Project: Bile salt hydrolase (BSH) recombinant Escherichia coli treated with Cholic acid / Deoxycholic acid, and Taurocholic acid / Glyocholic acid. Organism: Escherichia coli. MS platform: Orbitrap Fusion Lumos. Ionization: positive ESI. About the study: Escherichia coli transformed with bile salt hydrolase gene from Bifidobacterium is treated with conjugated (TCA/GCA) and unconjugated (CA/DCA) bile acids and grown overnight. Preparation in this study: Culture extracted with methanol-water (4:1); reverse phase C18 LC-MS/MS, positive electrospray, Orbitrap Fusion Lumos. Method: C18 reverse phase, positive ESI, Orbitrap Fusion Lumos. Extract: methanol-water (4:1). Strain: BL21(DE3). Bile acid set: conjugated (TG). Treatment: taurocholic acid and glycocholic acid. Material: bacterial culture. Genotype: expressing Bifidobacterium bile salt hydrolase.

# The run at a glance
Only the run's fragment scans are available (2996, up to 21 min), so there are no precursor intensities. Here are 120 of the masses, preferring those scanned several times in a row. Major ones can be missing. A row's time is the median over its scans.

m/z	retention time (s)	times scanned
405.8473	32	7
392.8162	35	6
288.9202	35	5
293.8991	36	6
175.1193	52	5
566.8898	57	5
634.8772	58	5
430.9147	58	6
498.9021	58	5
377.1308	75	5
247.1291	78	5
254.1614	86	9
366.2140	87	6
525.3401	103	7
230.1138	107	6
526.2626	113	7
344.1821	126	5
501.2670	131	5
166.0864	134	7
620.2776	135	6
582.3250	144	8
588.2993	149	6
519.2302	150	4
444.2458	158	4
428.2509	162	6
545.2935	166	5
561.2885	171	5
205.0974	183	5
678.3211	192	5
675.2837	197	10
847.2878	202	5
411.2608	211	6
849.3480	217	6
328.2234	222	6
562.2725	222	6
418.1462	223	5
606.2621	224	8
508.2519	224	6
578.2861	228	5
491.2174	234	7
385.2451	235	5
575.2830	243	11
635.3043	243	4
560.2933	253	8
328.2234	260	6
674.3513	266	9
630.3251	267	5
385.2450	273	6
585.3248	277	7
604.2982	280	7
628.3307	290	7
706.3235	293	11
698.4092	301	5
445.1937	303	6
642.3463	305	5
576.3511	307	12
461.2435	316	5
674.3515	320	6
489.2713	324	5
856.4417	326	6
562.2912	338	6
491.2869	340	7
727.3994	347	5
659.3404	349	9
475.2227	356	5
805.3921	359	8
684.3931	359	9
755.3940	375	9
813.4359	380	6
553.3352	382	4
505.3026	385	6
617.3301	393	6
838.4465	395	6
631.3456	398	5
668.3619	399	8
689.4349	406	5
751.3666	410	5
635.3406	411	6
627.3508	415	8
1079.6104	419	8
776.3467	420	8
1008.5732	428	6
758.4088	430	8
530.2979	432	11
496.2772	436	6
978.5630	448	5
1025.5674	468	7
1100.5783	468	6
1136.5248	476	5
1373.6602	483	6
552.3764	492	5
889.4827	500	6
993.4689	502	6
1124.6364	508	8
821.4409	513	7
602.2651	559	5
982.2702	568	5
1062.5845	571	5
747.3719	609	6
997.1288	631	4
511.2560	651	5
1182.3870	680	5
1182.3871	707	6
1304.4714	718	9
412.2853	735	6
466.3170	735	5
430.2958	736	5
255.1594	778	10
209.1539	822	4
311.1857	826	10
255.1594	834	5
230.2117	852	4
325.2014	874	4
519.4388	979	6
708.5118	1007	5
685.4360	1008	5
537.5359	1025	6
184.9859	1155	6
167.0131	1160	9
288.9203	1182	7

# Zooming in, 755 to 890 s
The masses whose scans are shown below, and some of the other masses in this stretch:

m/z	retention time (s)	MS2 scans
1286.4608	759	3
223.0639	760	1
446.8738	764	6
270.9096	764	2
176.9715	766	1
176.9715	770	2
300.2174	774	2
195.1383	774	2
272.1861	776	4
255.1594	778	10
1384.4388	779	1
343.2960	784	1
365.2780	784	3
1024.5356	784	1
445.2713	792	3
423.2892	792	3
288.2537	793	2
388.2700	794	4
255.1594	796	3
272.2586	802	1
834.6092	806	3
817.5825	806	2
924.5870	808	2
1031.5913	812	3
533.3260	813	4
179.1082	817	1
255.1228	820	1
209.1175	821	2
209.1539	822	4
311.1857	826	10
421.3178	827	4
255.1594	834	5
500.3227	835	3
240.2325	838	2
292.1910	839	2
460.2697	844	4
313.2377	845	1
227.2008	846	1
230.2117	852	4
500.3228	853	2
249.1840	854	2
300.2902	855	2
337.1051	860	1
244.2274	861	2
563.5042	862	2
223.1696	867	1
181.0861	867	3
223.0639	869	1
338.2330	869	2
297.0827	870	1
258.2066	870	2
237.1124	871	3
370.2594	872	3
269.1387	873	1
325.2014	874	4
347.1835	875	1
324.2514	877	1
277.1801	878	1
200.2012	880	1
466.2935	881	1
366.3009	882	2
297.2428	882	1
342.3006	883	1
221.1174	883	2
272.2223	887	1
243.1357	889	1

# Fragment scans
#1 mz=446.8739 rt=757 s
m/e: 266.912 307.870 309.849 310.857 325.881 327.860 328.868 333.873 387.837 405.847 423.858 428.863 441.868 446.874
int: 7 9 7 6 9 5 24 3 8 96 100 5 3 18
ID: Likely inorganic or metal-containing ion. Confidence 0.80.

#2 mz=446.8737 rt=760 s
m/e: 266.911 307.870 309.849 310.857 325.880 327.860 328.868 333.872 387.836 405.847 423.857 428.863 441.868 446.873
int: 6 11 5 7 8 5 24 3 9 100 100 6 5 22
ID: Likely inorganic or metal-containing ion. Confidence 0.80.

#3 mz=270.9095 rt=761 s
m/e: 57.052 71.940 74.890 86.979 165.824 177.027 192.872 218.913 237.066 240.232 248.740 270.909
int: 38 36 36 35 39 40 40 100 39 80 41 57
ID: Likely inorganic or metal-containing ion. Confidence 0.65.

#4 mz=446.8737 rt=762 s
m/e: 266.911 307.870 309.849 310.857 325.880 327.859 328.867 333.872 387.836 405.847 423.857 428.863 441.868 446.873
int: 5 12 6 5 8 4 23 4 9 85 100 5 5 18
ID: Likely inorganic or metal-containing ion. Confidence 0.80.

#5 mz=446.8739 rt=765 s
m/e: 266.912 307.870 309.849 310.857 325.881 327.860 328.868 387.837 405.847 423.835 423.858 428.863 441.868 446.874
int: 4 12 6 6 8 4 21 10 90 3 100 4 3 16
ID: Likely inorganic or metal-containing ion. Confidence 0.80.

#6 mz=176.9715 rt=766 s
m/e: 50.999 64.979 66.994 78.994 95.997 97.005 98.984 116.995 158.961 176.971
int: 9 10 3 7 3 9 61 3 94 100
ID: [M+H]+ of CH6O6P2; best candidate, uncertain: Medronic acid, O=P(O)(O)CP(=O)(O)O. Confidence 0.65. Class: Organic phosphonic acids and derivatives.
Chance of each structure for CH6O6P2 [M+H]+:
  Medronic acid, O=P(O)(O)CP(=O)(O)O: 65%
  not listed: 35%
Annotated peaks:
  97.005 CH6O3P+
  158.961 CH5O5P2+
  176.971 CH7O6P2+ (precursor)

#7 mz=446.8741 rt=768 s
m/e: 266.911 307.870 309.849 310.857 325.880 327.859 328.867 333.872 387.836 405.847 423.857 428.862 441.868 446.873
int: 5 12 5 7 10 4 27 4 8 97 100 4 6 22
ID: Likely inorganic or metal-containing ion. Confidence 0.80.

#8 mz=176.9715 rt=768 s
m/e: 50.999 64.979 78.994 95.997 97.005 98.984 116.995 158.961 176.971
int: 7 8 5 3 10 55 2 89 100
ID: [M+H]+ of CH6O6P2; best candidate, uncertain: Medronic acid, O=P(O)(O)CP(=O)(O)O. Confidence 0.65. Class: Organic phosphonic acids and derivatives.
Chance of each structure for CH6O6P2 [M+H]+:
  Medronic acid, O=P(O)(O)CP(=O)(O)O: 65%
  not listed: 35%
Annotated peaks:
  97.005 CH6O3P+
  158.961 CH5O5P2+
  176.971 CH7O6P2+ (precursor)

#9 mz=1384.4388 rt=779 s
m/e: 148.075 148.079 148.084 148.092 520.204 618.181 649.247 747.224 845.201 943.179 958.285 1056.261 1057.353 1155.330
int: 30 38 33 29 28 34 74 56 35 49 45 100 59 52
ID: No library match. No formula scored well.

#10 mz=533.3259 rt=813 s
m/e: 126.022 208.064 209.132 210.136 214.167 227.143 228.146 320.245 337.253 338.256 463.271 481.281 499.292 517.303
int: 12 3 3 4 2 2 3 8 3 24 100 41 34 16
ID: Ion formula probably C26H49N2O7S+.

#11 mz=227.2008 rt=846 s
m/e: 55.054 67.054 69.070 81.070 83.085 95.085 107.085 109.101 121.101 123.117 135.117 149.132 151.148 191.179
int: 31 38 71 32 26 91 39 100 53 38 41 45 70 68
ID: C14H27O2+; most likely C14H26O2 as [M+H]+. No structure assigned. Confidence 0.95.
Annotated peaks:
  55.054 C4H7+
  67.054 C5H7+
  69.070 C5H9+
  81.070 C6H9+
  83.085 C6H11+
  95.085 C7H11+
  107.085 C8H11+
  109.101 C8H13+
  121.101 C9H13+
  123.117 C9H15+
  149.132 C11H17+
  151.148 C11H19+
  191.179 C14H23+

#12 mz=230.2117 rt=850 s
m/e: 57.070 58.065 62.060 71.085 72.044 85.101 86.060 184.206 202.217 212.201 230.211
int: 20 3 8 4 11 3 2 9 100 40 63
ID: C13H28NO2+; most likely C13H27NO2 as [M+H]+. No structure assigned. Confidence 0.95.
Annotated peaks:
  57.070 C4H9+
  62.060 C2H8NO+
  71.085 C5H11+
  72.044 C3H6NO+
  184.206 C12H26N+
  202.217 C12H28NO+
  212.201 C13H26NO+
  230.211 C13H28NO2+ (precursor)

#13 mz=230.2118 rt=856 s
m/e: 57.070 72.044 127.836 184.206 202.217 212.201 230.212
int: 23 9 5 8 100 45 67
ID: C13H28NO2+; most likely C13H27NO2 as [M+H]+. No structure assigned. Confidence 0.96.
Annotated peaks:
  57.070 C4H9+
  72.044 C3H6NO+
  184.206 C12H26N+
  202.217 C12H28NO+
  212.201 C13H26NO+
  230.212 C13H28NO2+ (precursor)

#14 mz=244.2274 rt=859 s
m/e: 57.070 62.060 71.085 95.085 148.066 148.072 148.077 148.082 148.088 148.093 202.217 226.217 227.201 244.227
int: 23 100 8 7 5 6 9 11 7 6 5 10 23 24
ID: N-acylethanolamine; NAE 12:0; C14H29NO2; [M+H]+. Branching and the place of the chain on the backbone are not determined.
Annotated peaks:
  57.070 C4H9+
  62.060 C2H8NO+
  71.085 C5H11+
  95.085 C7H11+
  202.217 C12H28NO+
  226.217 C14H28NO+
  227.201 C14H27O2+
  244.227 C14H30NO2+ (precursor)

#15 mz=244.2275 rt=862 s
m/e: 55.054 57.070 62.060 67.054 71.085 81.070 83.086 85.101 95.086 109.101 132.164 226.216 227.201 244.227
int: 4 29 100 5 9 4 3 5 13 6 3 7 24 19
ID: [M+H]+, C14H29NO2, C(CCCCCC)CCCCC(=O)NCCO, N-lauroylethanolamine [level 2] Chain, branch and double-bond positions are not determined.
Annotated peaks:
  55.054 C4H7+
  57.070 C4H9+
  62.060 C2H8NO+
  67.054 C5H7+
  71.085 C5H11+
  81.070 C6H9+
  95.086 C7H11+
  109.101 C8H13+
  226.216 C14H28NO+
  227.201 C14H27O2+
  244.227 C14H30NO2+ (precursor)

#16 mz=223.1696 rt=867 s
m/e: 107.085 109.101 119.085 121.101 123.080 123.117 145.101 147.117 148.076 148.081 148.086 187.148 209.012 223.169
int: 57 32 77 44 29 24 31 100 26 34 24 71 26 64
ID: C14H23O2+; most likely C14H22O2 as [M+H]+. No structure assigned. Confidence 0.85.
Annotated peaks:
  107.085 C8H11+
  109.101 C8H13+
  119.085 C9H11+
  121.101 C9H13+
  123.080 C8H11O+
  123.117 C9H15+
  145.101 C11H13+
  147.117 C11H15+
  187.148 C14H19+
  223.169 C14H23O2+ (precursor)

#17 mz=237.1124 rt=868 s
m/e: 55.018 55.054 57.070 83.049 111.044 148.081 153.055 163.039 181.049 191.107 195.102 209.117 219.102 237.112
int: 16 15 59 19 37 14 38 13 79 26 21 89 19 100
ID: The ion is C13H17O4+. Confidence 0.99.
Annotated peaks:
  55.018 C3H3O+
  55.054 C4H7+
  57.070 C4H9+
  83.049 C5H7O+
  111.044 C6H7O2+
  153.055 C8H9O3+
  163.039 C9H7O3+
  181.049 C9H9O4+
  191.107 C12H15O2+
  195.102 C11H15O3+
  209.117 C12H17O3+
  219.102 C13H15O3+
  237.112 C13H17O4+ (precursor)

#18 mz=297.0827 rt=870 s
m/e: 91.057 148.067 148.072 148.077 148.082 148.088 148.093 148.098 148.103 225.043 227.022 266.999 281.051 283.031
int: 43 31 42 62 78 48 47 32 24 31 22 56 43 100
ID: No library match. No formula scored well.

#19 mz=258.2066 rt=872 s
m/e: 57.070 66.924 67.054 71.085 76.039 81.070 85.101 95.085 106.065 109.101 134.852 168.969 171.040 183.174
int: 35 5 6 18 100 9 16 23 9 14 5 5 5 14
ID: Level 2: N-Lauroylglycine | C14H27NO3 | [M+H]+ | C(CCCCCCCCC)CC(=O)NCC(=O)O Branching and double-bond position are not determined by this spectrum.
Annotated peaks:
  57.070 C4H9+
  67.054 C5H7+
  71.085 C5H11+
  76.039 C2H6NO2+
  81.070 C6H9+
  85.101 C6H13+
  95.085 C7H11+
  109.101 C8H13+
  183.174 C12H23O+

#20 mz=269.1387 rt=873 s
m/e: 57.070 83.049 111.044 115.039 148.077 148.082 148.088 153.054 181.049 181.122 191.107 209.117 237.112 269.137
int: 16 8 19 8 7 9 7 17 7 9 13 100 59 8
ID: The ion is C14H21O5+. Confidence 1.00.
Annotated peaks:
  57.070 C4H9+
  83.049 C5H7O+
  111.044 C6H7O2+
  115.039 C5H7O3+
  153.054 C8H9O3+
  181.049 C9H9O4+
  181.122 C11H17O2+
  191.107 C12H15O2+
  209.117 C12H17O3+
  237.112 C13H17O4+
  269.137 C14H21O5+ (precursor)

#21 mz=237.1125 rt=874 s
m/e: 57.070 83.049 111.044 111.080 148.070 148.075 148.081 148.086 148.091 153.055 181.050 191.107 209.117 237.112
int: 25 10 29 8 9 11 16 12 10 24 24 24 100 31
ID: The ion is C13H17O4+. Confidence 0.99.
Annotated peaks:
  57.070 C4H9+
  83.049 C5H7O+
  111.044 C6H7O2+
  111.080 C7H11O+
  153.055 C8H9O3+
  181.050 C9H9O4+
  191.107 C12H15O2+
  209.117 C12H17O3+
  237.112 C13H17O4+ (precursor)

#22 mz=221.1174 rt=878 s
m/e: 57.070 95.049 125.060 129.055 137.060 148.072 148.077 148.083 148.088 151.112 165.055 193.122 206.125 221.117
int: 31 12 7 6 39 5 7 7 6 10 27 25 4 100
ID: The ion is C13H17O3+. Confidence 1.00.
Annotated peaks:
  57.070 C4H9+
  95.049 C6H7O+
  125.060 C7H9O2+
  129.055 C6H9O3+
  137.060 C8H9O2+
  151.112 C10H15O+
  165.055 C9H9O3+
  193.122 C12H17O2+
  221.117 C13H17O3+ (precursor)

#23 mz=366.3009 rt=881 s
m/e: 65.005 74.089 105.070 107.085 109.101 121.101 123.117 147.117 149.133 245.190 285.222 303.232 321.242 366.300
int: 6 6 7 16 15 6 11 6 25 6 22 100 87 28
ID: The ion is C22H40NO3+. Confidence 1.00.
Annotated peaks:
  105.070 C8H9+
  107.085 C8H11+
  109.101 C8H13+
  121.101 C9H13+
  123.117 C9H15+
  147.117 C11H15+
  149.133 C11H17+
  285.222 C20H29O+
  303.232 C20H31O2+
  321.242 C20H33O3+
  366.300 C22H40NO3+ (precursor)

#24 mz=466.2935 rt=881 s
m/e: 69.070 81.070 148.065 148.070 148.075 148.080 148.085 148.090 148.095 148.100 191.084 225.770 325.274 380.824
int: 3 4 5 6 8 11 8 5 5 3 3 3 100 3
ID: [M+H]+ of LPE 17:1, C22H44NO7P (rule-based lipid annotation). The chain is known only by its carbons and double bonds.
Annotated peaks:
  325.274 C20H37O3+

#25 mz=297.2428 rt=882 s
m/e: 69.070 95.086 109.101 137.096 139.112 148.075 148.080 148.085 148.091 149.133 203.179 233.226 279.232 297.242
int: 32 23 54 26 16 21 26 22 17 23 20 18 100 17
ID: The ion is C18H33O3+. Confidence 0.99.
Annotated peaks:
  69.070 C5H9+
  95.086 C7H11+
  109.101 C8H13+
  137.096 C9H13O+
  139.112 C9H15O+
  149.133 C11H17+
  203.179 C15H23+
  233.226 C17H29+
  279.232 C18H31O2+
  297.242 C18H33O3+ (precursor)

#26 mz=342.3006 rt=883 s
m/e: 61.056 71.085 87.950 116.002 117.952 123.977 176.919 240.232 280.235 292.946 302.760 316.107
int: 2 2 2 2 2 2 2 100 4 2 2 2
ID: The ion is C20H40NO3+. Confidence 0.98.
Annotated peaks:
  240.232 C15H30NO+

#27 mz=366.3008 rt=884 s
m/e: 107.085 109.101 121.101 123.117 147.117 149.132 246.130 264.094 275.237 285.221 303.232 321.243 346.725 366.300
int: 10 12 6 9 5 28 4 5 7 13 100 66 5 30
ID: The ion is C22H40NO3+. Confidence 1.00.
Annotated peaks:
  107.085 C8H11+
  109.101 C8H13+
  121.101 C9H13+
  123.117 C9H15+
  147.117 C11H15+
  149.132 C11H17+
  275.237 C19H31O+
  285.221 C20H29O+
  303.232 C20H31O2+
  321.243 C20H33O3+
  366.300 C22H40NO3+ (precursor)

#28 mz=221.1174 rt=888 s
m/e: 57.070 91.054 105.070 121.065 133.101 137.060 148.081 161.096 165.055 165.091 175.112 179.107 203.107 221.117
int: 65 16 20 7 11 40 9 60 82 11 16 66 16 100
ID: The ion is C13H17O3+. Confidence 1.00.
Annotated peaks:
  57.070 C4H9+
  91.054 C7H7+
  105.070 C8H9+
  121.065 C8H9O+
  133.101 C10H13+
  137.060 C8H9O2+
  161.096 C11H13O+
  165.055 C9H9O3+
  165.091 C10H13O2+
  175.112 C12H15O+
  179.107 C11H15O2+
  203.107 C13H15O2+
  221.117 C13H17O3+ (precursor)

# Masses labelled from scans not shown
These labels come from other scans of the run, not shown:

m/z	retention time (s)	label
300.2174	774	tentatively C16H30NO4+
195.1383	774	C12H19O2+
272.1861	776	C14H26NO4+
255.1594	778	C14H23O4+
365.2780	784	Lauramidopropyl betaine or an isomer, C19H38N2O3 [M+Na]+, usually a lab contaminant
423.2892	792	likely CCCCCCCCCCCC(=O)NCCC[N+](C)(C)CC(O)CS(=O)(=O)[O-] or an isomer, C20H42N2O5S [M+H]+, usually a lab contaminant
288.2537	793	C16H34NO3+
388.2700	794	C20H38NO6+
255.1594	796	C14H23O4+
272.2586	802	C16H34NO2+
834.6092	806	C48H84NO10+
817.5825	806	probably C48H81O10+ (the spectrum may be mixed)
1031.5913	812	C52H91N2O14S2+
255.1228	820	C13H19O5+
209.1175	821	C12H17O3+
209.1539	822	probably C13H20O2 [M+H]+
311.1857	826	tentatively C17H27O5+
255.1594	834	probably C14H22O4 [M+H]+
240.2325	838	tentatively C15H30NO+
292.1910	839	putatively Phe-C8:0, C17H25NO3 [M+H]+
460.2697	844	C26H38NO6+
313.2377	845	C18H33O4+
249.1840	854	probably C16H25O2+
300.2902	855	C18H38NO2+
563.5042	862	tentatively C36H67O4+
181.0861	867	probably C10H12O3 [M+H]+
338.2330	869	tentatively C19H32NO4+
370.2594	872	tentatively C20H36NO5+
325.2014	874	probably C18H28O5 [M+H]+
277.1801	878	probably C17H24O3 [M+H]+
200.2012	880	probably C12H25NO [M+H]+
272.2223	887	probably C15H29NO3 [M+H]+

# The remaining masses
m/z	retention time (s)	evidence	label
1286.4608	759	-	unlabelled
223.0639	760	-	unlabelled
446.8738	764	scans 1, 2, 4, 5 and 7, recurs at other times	probably an inorganic or metal-containing ion (perhaps background, or a peak's tail)
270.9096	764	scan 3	probably an inorganic or metal-containing ion
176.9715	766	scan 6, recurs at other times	tentatively Medronic acid, CH6O6P2 [M+H]+ (perhaps background, or a peak's tail)
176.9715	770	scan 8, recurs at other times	tentatively Medronic acid, CH6O6P2 [M+H]+ (perhaps background, or a peak's tail)
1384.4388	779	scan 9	unlabelled
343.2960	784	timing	probably [M+H]+ of the molecule that gives 365.2780 (Lauramidopropyl betaine or an isomer), usually a lab contaminant
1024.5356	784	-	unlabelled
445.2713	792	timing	probably [M+Na]+ of the molecule that gives 423.2892 (C20H42N2O5S), usually a lab contaminant
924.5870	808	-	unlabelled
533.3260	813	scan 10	tentatively C26H49N2O7S+
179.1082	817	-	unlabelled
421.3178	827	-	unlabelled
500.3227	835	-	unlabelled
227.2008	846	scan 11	probably C14H26O2 [M+H]+
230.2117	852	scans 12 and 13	probably C13H27NO2 [M+H]+
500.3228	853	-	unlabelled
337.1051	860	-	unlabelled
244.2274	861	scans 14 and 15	NAE 12:0, C14H29NO2 [M+H]+
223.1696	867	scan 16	probably C14H22O2 [M+H]+
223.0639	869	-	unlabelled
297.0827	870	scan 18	unlabelled
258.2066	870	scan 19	putatively N-Lauroylglycine or an isomer, C14H27NO3 [M+H]+
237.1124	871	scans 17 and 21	C13H17O4+
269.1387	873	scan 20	C14H21O5+
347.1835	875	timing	probably [M+Na]+ of the molecule that gives 325.2014 (C18H28O5)
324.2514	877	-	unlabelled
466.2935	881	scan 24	LPE 17:1, C22H44NO7P [M+H]+
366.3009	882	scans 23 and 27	C22H40NO3+
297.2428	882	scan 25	C18H33O3+
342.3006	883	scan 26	C20H40NO3+
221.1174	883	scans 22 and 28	C13H17O3+
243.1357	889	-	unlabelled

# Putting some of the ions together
- At 784 s, 2 masses probably come from one molecule, Lauramidopropyl betaine or an isomer (C19H38N2O3), usually a lab contaminant: 365.2780 [M+Na]+ and 343.2960 [M+H]+.
- At 792 s, 2 masses probably come from one molecule, likely CCCCCCCCCCCC(=O)NCCC[N+](C)(C)CC(O)CS(=O)(=O)[O-] or an isomer (C20H42N2O5S), usually a lab contaminant: 423.2892 [M+H]+ and 445.2713 [M+Na]+.
- At 874 s, 2 masses probably come from one molecule, C18H28O5: 325.2014 [M+H]+ and 347.1835 [M+Na]+.